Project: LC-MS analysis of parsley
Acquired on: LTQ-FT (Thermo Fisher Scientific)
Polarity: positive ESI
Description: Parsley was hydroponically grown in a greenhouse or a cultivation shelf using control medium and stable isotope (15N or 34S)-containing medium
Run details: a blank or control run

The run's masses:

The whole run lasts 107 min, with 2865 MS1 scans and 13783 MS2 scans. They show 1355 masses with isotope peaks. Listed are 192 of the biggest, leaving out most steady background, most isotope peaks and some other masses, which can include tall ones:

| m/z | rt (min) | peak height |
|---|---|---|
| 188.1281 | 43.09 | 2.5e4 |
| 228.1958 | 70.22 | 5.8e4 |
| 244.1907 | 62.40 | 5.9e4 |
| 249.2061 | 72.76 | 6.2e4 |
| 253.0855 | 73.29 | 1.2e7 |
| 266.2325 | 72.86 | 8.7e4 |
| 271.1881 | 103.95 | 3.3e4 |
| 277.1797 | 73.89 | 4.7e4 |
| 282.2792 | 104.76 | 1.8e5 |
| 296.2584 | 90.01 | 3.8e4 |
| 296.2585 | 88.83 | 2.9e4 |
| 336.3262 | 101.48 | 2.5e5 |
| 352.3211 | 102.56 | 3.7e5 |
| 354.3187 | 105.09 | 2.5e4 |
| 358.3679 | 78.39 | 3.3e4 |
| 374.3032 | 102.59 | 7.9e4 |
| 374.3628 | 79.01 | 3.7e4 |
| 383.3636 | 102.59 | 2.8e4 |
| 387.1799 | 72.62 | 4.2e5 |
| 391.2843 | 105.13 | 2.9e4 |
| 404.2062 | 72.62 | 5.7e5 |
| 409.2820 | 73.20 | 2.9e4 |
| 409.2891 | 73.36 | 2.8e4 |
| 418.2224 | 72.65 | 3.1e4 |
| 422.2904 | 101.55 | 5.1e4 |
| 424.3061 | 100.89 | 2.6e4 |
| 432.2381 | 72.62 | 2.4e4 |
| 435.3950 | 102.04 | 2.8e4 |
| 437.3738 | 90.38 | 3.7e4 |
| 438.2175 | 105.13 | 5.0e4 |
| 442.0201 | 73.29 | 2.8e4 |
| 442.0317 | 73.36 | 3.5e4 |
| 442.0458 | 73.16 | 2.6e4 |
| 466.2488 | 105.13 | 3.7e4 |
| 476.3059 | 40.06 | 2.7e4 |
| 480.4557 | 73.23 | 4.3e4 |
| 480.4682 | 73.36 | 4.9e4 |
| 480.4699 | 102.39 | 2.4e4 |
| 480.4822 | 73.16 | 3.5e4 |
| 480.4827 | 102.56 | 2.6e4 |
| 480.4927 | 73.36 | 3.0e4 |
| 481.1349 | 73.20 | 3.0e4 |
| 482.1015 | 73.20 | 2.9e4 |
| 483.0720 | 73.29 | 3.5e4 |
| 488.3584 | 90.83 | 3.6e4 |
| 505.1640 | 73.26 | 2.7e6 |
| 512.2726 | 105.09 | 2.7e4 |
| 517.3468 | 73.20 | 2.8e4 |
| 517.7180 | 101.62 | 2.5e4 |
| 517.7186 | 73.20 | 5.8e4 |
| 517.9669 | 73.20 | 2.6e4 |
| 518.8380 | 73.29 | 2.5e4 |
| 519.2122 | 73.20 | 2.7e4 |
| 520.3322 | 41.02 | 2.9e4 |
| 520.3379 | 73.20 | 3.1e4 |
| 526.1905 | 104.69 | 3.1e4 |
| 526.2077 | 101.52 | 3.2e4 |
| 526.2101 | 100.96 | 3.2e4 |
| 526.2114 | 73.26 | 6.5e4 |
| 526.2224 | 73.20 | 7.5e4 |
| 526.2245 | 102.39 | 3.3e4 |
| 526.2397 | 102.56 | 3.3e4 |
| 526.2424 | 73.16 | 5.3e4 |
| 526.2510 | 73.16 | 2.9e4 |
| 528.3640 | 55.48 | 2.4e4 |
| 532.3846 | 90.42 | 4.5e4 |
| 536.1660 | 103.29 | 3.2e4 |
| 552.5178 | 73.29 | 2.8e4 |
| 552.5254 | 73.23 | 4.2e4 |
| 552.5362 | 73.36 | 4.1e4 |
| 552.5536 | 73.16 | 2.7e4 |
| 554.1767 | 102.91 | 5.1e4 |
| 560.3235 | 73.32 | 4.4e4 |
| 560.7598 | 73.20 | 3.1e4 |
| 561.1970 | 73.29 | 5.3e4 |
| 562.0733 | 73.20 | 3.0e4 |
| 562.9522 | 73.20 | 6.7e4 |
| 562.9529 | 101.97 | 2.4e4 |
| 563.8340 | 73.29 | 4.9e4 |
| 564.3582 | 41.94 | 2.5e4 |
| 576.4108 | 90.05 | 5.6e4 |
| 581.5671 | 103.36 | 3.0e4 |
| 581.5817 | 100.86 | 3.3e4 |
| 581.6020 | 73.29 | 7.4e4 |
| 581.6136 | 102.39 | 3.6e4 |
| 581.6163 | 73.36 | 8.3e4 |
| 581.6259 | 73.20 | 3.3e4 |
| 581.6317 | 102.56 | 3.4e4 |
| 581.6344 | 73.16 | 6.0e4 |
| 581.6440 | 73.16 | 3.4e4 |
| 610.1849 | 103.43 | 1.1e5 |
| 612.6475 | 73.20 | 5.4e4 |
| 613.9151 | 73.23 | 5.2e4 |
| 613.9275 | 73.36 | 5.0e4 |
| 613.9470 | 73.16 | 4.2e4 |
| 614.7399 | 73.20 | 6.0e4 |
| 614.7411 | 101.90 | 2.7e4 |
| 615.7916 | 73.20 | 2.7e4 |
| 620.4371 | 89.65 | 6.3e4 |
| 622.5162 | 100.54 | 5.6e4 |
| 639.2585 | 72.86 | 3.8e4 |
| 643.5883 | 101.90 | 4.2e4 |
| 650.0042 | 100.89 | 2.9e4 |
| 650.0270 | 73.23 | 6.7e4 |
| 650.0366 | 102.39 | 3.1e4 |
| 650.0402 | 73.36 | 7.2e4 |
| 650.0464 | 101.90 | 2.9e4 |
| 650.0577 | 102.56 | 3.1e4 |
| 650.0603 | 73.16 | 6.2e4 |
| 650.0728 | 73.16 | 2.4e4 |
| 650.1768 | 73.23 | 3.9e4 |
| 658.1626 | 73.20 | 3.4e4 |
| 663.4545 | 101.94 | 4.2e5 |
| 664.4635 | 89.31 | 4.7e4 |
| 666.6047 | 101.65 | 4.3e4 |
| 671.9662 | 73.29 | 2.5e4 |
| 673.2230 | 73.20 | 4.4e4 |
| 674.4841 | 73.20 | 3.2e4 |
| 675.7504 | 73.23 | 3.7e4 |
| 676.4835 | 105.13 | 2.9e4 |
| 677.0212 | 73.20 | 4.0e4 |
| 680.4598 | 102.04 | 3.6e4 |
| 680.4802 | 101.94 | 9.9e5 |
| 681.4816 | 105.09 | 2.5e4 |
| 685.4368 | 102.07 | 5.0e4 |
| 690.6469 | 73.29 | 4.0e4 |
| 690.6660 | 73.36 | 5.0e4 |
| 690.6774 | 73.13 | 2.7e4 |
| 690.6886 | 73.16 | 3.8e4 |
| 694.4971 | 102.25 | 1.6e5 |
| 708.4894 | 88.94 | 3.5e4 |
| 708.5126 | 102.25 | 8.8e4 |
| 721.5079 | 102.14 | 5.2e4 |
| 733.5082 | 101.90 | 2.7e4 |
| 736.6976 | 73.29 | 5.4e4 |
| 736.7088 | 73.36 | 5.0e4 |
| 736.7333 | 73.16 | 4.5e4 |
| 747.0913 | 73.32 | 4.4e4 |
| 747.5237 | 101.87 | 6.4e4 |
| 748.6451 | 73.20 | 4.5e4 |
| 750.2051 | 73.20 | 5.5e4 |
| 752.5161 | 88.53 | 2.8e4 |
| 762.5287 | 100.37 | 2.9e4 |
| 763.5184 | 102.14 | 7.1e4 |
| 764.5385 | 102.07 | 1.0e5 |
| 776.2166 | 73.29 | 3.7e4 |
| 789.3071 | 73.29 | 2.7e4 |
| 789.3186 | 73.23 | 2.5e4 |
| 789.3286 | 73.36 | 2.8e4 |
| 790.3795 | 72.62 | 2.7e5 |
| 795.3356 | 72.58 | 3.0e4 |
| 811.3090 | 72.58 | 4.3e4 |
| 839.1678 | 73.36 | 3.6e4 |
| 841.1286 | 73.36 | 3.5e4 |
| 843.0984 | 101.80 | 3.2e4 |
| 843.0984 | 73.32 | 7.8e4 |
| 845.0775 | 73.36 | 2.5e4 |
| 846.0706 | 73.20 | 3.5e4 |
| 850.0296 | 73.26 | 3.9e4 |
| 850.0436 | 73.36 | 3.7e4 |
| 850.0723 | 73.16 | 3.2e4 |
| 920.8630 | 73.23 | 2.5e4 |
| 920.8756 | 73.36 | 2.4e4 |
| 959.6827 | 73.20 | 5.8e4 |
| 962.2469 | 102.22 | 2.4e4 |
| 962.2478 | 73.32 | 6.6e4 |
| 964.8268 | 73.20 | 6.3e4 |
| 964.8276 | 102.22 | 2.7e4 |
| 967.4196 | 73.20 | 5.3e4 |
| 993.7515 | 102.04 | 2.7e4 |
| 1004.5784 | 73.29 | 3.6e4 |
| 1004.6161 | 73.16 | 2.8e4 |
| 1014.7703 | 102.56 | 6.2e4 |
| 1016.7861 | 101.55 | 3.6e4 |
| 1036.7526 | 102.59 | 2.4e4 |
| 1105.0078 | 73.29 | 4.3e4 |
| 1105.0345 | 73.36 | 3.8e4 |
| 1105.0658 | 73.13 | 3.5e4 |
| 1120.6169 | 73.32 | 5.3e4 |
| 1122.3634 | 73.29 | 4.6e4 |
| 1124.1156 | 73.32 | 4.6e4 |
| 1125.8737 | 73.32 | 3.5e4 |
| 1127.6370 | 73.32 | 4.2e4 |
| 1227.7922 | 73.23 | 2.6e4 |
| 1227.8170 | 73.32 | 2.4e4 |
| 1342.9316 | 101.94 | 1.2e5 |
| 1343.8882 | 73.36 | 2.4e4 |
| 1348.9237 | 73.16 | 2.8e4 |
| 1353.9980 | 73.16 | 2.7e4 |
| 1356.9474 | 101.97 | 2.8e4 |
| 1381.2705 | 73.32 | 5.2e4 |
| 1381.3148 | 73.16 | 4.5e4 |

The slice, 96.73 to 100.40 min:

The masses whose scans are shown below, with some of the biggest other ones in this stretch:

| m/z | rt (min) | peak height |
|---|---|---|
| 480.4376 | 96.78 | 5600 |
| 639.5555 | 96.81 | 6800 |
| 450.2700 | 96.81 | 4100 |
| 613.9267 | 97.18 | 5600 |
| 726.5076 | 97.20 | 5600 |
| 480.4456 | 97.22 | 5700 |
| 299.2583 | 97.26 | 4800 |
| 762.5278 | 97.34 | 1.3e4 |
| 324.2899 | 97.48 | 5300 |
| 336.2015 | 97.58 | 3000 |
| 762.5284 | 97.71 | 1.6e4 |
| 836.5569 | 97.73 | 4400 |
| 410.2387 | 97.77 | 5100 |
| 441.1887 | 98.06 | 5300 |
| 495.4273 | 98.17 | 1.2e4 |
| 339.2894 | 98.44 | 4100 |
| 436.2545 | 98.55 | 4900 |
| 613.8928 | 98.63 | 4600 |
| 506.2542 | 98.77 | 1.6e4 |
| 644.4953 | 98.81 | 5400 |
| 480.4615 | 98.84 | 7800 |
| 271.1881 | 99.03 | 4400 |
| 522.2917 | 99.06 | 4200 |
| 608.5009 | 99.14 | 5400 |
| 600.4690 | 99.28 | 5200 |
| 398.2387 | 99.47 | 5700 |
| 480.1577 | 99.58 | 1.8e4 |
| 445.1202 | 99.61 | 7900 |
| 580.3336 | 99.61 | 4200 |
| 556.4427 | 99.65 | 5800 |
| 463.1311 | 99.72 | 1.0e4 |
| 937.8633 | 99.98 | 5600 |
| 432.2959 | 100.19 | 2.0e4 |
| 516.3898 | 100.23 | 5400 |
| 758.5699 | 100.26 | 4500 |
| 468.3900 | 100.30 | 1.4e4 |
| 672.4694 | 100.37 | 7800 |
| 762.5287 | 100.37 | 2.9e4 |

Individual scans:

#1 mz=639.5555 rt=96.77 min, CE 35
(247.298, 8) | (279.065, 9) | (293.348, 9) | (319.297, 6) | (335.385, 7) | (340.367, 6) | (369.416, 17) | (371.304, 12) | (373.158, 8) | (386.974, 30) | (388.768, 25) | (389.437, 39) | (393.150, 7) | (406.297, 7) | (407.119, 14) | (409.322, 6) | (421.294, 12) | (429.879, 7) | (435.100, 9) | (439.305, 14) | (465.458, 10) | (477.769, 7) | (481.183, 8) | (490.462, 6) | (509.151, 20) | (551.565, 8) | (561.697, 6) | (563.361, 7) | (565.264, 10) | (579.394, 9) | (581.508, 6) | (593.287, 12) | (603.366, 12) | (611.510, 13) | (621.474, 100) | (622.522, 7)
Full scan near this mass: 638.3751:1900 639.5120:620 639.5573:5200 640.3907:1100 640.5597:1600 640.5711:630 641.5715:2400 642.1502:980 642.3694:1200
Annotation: Ion formula probably C39H75O6+. A better scan would help confirm this. Some main peaks are unassigned, so the spectrum may be mixed.

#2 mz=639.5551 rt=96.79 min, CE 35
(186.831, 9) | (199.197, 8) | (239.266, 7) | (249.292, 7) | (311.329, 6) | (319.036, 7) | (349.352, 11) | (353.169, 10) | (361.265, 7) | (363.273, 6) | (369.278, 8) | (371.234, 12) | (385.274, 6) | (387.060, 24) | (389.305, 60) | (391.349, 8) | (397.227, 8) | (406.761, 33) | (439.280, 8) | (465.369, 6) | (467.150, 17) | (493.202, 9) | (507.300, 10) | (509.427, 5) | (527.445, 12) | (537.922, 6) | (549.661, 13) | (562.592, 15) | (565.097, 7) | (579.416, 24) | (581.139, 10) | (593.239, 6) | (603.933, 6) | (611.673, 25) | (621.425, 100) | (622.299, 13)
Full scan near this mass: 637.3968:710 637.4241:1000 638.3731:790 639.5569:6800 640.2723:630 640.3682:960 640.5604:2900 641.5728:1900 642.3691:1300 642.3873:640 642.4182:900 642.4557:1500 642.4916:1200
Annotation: Ion formula probably C39H75O6+. A better scan would help confirm this. Some main peaks are unassigned, so the spectrum may be mixed.

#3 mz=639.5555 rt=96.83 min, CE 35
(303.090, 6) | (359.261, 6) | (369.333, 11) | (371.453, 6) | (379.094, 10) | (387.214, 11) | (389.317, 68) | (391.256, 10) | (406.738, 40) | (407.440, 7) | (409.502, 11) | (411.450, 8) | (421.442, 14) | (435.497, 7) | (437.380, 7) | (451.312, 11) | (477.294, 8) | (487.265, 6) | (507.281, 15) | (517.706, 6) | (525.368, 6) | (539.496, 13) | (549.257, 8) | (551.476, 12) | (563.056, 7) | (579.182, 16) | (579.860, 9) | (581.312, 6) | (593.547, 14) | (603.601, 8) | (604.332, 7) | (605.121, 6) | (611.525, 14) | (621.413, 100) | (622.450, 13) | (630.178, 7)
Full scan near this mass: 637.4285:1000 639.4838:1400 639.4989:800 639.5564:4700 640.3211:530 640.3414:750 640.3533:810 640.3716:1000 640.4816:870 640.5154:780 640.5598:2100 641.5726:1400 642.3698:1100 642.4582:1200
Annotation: Ion formula probably C39H75O6+. A better scan would help confirm this. Some main peaks are unassigned, so the spectrum may be mixed.

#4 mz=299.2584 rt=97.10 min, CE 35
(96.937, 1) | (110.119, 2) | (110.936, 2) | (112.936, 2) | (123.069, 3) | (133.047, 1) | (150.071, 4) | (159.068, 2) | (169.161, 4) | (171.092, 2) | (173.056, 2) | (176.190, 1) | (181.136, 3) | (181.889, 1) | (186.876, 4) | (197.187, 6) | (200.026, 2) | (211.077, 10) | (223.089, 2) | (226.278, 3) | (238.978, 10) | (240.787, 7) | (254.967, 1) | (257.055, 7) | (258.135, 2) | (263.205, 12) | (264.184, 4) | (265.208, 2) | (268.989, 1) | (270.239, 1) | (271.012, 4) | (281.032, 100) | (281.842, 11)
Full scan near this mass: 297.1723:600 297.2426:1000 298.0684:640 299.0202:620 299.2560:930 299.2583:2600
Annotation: Ion formula C18H35O3+; adduct and structure open. A better scan would help confirm this. Some main peaks are unassigned, so the spectrum may be mixed.

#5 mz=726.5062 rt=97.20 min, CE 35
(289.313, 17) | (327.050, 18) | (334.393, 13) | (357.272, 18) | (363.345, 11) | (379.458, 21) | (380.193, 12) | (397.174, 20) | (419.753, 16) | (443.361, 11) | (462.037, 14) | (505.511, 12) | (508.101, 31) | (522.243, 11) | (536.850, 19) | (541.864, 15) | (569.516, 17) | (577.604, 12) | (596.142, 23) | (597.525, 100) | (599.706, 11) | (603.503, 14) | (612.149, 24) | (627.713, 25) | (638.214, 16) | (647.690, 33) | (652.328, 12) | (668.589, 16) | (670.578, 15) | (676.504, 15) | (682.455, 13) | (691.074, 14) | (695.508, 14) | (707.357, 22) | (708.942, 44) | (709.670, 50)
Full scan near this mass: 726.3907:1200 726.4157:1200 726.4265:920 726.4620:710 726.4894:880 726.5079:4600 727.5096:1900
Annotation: Ion formula probably C40H73NO8P+. Some main peaks are unassigned, so the spectrum may be mixed. The spectrum may be mixed.

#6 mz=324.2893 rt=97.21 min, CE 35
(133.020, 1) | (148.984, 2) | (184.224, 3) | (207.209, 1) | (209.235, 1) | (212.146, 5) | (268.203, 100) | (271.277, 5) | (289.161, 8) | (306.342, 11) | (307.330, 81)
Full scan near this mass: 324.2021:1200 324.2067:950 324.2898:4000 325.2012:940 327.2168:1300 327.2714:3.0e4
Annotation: Ion formula probably C20H38NO2+. Some main peaks are unassigned, so the spectrum may be mixed.

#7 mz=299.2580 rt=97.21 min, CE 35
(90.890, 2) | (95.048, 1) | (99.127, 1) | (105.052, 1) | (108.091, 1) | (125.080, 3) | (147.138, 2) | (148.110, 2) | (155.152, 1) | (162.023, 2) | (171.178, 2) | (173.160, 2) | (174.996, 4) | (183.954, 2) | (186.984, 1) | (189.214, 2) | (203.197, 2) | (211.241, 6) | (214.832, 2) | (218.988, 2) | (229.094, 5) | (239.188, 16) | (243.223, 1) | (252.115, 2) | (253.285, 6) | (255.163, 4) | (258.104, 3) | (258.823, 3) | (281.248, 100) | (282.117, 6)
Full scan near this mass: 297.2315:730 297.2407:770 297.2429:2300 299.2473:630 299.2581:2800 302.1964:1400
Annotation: Ion formula C18H35O3+; adduct and structure open.
Peak formulas, by exact mass:
- m/z 281.248 C18H33O2+ (loss of H2O)
Possible structures for C18H34O3 [M+H]+ (probability):
- 10-Oxooctadecanoic acid, CCCCCCCCC(=O)CCCCCCCCC(=O)O, p=6%
- 4-Oxooctadecanoic acid, CCCCCCCCCCCCCCC(=O)CCC(=O)O, p=5%
- 12-Oxooctadecanoic acid, CCCCCCC(=O)CCCCCCCCCCC(=O)O, p=5%
- something else, p=84%

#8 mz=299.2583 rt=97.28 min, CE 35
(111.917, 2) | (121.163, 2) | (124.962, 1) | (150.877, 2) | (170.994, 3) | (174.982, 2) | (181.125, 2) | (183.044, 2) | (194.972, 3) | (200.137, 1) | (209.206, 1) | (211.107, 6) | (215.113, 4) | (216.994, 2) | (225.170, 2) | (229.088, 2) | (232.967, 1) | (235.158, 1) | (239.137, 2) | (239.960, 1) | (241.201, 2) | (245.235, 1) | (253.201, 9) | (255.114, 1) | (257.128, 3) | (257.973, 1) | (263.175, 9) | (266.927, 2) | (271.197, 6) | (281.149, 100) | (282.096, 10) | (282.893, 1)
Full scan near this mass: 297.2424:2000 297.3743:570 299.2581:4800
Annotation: Ion formula C18H35O3+; adduct and structure open. A better scan would help confirm this. Some main peaks are unassigned, so the spectrum may be mixed.

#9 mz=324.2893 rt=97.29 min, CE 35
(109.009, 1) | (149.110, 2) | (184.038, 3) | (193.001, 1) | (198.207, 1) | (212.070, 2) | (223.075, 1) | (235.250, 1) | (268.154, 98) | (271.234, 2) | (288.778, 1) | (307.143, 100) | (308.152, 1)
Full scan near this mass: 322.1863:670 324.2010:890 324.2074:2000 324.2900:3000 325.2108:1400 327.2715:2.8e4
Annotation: Ion formula probably C20H38NO2+. Some main peaks are unassigned, so the spectrum may be mixed.

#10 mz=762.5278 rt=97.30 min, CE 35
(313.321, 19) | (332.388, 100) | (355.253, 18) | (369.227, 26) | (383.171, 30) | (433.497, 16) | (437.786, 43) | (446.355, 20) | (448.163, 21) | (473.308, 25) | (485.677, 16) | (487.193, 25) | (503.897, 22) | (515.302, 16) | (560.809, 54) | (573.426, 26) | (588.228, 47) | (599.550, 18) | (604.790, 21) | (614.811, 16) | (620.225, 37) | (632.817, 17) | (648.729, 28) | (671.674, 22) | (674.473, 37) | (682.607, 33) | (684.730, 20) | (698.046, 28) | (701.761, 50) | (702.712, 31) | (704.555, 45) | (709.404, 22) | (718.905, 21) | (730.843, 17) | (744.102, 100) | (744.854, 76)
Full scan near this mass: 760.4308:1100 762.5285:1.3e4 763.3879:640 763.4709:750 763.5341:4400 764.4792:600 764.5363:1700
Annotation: Ion formula probably C40H77NO10P+. Some main peaks are unassigned, so the spectrum may be mixed.

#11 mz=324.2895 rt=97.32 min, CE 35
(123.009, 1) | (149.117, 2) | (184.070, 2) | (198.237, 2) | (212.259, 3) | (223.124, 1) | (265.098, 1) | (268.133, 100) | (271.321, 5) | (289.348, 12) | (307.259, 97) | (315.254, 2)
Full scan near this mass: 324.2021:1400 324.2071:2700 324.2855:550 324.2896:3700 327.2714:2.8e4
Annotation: Ion formula probably C20H38NO2+. Some main peaks are unassigned, so the spectrum may be mixed. The spectrum may be mixed.

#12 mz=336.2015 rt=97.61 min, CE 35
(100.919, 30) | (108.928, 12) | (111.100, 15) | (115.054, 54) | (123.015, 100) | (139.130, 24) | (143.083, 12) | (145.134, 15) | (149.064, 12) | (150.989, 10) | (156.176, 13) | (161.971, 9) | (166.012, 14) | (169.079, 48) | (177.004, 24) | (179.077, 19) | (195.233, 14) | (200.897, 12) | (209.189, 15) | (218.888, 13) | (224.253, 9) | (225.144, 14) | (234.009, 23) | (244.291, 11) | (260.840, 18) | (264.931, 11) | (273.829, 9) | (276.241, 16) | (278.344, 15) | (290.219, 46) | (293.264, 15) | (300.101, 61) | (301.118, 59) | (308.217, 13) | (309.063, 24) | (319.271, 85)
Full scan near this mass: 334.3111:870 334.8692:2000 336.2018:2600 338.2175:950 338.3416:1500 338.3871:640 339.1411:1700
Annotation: Unknown.

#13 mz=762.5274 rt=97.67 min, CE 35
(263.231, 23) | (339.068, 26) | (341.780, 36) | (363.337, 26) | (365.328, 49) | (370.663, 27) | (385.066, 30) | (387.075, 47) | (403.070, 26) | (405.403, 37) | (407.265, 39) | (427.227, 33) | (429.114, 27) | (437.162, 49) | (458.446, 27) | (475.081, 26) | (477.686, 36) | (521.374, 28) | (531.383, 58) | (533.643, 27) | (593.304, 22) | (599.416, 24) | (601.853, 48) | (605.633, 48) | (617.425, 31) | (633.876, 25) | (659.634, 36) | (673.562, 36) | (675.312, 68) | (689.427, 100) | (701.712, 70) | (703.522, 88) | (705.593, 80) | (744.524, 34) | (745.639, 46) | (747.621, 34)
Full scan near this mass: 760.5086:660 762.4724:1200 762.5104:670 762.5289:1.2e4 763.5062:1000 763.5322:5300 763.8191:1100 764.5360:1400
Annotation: Ion formula probably C40H77NO10P+. Some main peaks are unassigned, so the spectrum may be mixed.

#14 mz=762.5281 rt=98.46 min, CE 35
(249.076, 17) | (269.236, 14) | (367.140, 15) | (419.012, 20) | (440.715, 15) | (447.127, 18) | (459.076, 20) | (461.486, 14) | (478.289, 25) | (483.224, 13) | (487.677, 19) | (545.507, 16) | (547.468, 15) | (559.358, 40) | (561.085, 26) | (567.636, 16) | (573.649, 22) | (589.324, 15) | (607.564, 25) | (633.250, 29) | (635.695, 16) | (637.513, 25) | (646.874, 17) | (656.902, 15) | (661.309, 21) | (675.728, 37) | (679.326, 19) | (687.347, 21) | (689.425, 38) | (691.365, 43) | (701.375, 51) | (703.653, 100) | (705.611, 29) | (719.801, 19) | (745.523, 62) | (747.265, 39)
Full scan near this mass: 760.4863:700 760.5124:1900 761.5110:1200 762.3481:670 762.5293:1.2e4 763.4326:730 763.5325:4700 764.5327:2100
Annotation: Ion formula probably C40H77NO10P+. Some main peaks are unassigned, so the spectrum may be mixed.

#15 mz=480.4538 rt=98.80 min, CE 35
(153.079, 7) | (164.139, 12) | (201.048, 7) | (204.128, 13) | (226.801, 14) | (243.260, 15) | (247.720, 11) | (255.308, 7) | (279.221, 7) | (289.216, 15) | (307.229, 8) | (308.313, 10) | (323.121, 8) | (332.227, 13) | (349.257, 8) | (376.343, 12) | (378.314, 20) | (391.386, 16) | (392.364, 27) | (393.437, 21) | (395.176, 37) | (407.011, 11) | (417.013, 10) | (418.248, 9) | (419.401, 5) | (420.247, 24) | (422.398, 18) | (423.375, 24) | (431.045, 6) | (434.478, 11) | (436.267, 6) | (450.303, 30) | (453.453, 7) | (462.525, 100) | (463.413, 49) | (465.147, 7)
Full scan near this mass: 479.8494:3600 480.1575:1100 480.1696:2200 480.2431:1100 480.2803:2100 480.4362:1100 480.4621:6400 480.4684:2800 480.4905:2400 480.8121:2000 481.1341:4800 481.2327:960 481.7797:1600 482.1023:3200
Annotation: Unknown.

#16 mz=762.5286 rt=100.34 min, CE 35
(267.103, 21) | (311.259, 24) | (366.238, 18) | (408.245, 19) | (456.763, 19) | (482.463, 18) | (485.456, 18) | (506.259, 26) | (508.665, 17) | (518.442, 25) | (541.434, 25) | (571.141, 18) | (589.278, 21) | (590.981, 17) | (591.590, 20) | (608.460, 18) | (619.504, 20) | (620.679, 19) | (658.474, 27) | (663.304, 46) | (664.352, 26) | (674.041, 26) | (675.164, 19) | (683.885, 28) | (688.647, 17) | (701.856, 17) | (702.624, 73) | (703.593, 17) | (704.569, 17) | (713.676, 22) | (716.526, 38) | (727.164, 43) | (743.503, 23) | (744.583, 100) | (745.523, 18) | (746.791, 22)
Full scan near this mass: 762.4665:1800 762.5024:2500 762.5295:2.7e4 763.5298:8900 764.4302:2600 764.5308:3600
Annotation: Ion formula probably C40H77NO10P+. Some main peaks are unassigned, so the spectrum may be mixed.

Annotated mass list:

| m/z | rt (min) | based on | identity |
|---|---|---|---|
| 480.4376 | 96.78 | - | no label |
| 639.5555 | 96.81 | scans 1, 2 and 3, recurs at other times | tentatively C39H75O6+ (the spectrum may be mixed) (perhaps background, or a peak's tail) |
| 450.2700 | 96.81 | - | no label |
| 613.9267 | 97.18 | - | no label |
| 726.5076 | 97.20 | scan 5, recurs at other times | tentatively C40H73NO8P+ (the spectrum may be mixed) (perhaps background, or a peak's tail) |
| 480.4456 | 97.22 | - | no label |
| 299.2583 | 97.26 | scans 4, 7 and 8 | probably C18H35O3+ (the spectrum may be mixed) |
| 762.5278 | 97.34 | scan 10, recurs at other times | tentatively C40H77NO10P+ (the spectrum may be mixed) (perhaps background, or a peak's tail) |
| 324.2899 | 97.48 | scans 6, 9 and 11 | tentatively C20H38NO2+ (the spectrum may be mixed) |
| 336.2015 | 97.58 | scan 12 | no label |
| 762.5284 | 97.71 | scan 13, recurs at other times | tentatively C40H77NO10P+ (the spectrum may be mixed) (perhaps background, or a peak's tail) |
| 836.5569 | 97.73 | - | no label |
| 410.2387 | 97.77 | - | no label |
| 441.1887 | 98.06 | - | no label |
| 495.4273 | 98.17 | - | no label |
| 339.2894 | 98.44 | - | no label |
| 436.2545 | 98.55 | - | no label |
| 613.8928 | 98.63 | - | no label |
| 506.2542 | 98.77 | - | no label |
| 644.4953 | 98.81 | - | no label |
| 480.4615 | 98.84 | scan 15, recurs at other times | no label (perhaps background, or a peak's tail) |
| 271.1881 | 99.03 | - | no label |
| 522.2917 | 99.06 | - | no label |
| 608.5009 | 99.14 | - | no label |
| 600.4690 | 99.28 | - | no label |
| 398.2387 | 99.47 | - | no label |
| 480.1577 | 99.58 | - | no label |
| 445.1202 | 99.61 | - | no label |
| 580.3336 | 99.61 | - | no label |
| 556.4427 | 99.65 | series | probably a PEG-type polymer or detergent, in a series 44.026 Da apart in neutral mass |
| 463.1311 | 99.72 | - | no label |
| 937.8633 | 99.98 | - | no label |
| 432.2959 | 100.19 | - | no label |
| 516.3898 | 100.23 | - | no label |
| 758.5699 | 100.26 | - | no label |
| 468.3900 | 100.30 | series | probably a PEG-type polymer or detergent, in a series 44.026 Da apart in neutral mass |
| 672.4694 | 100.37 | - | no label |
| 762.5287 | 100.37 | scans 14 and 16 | tentatively C40H77NO10P+ (the spectrum may be mixed) |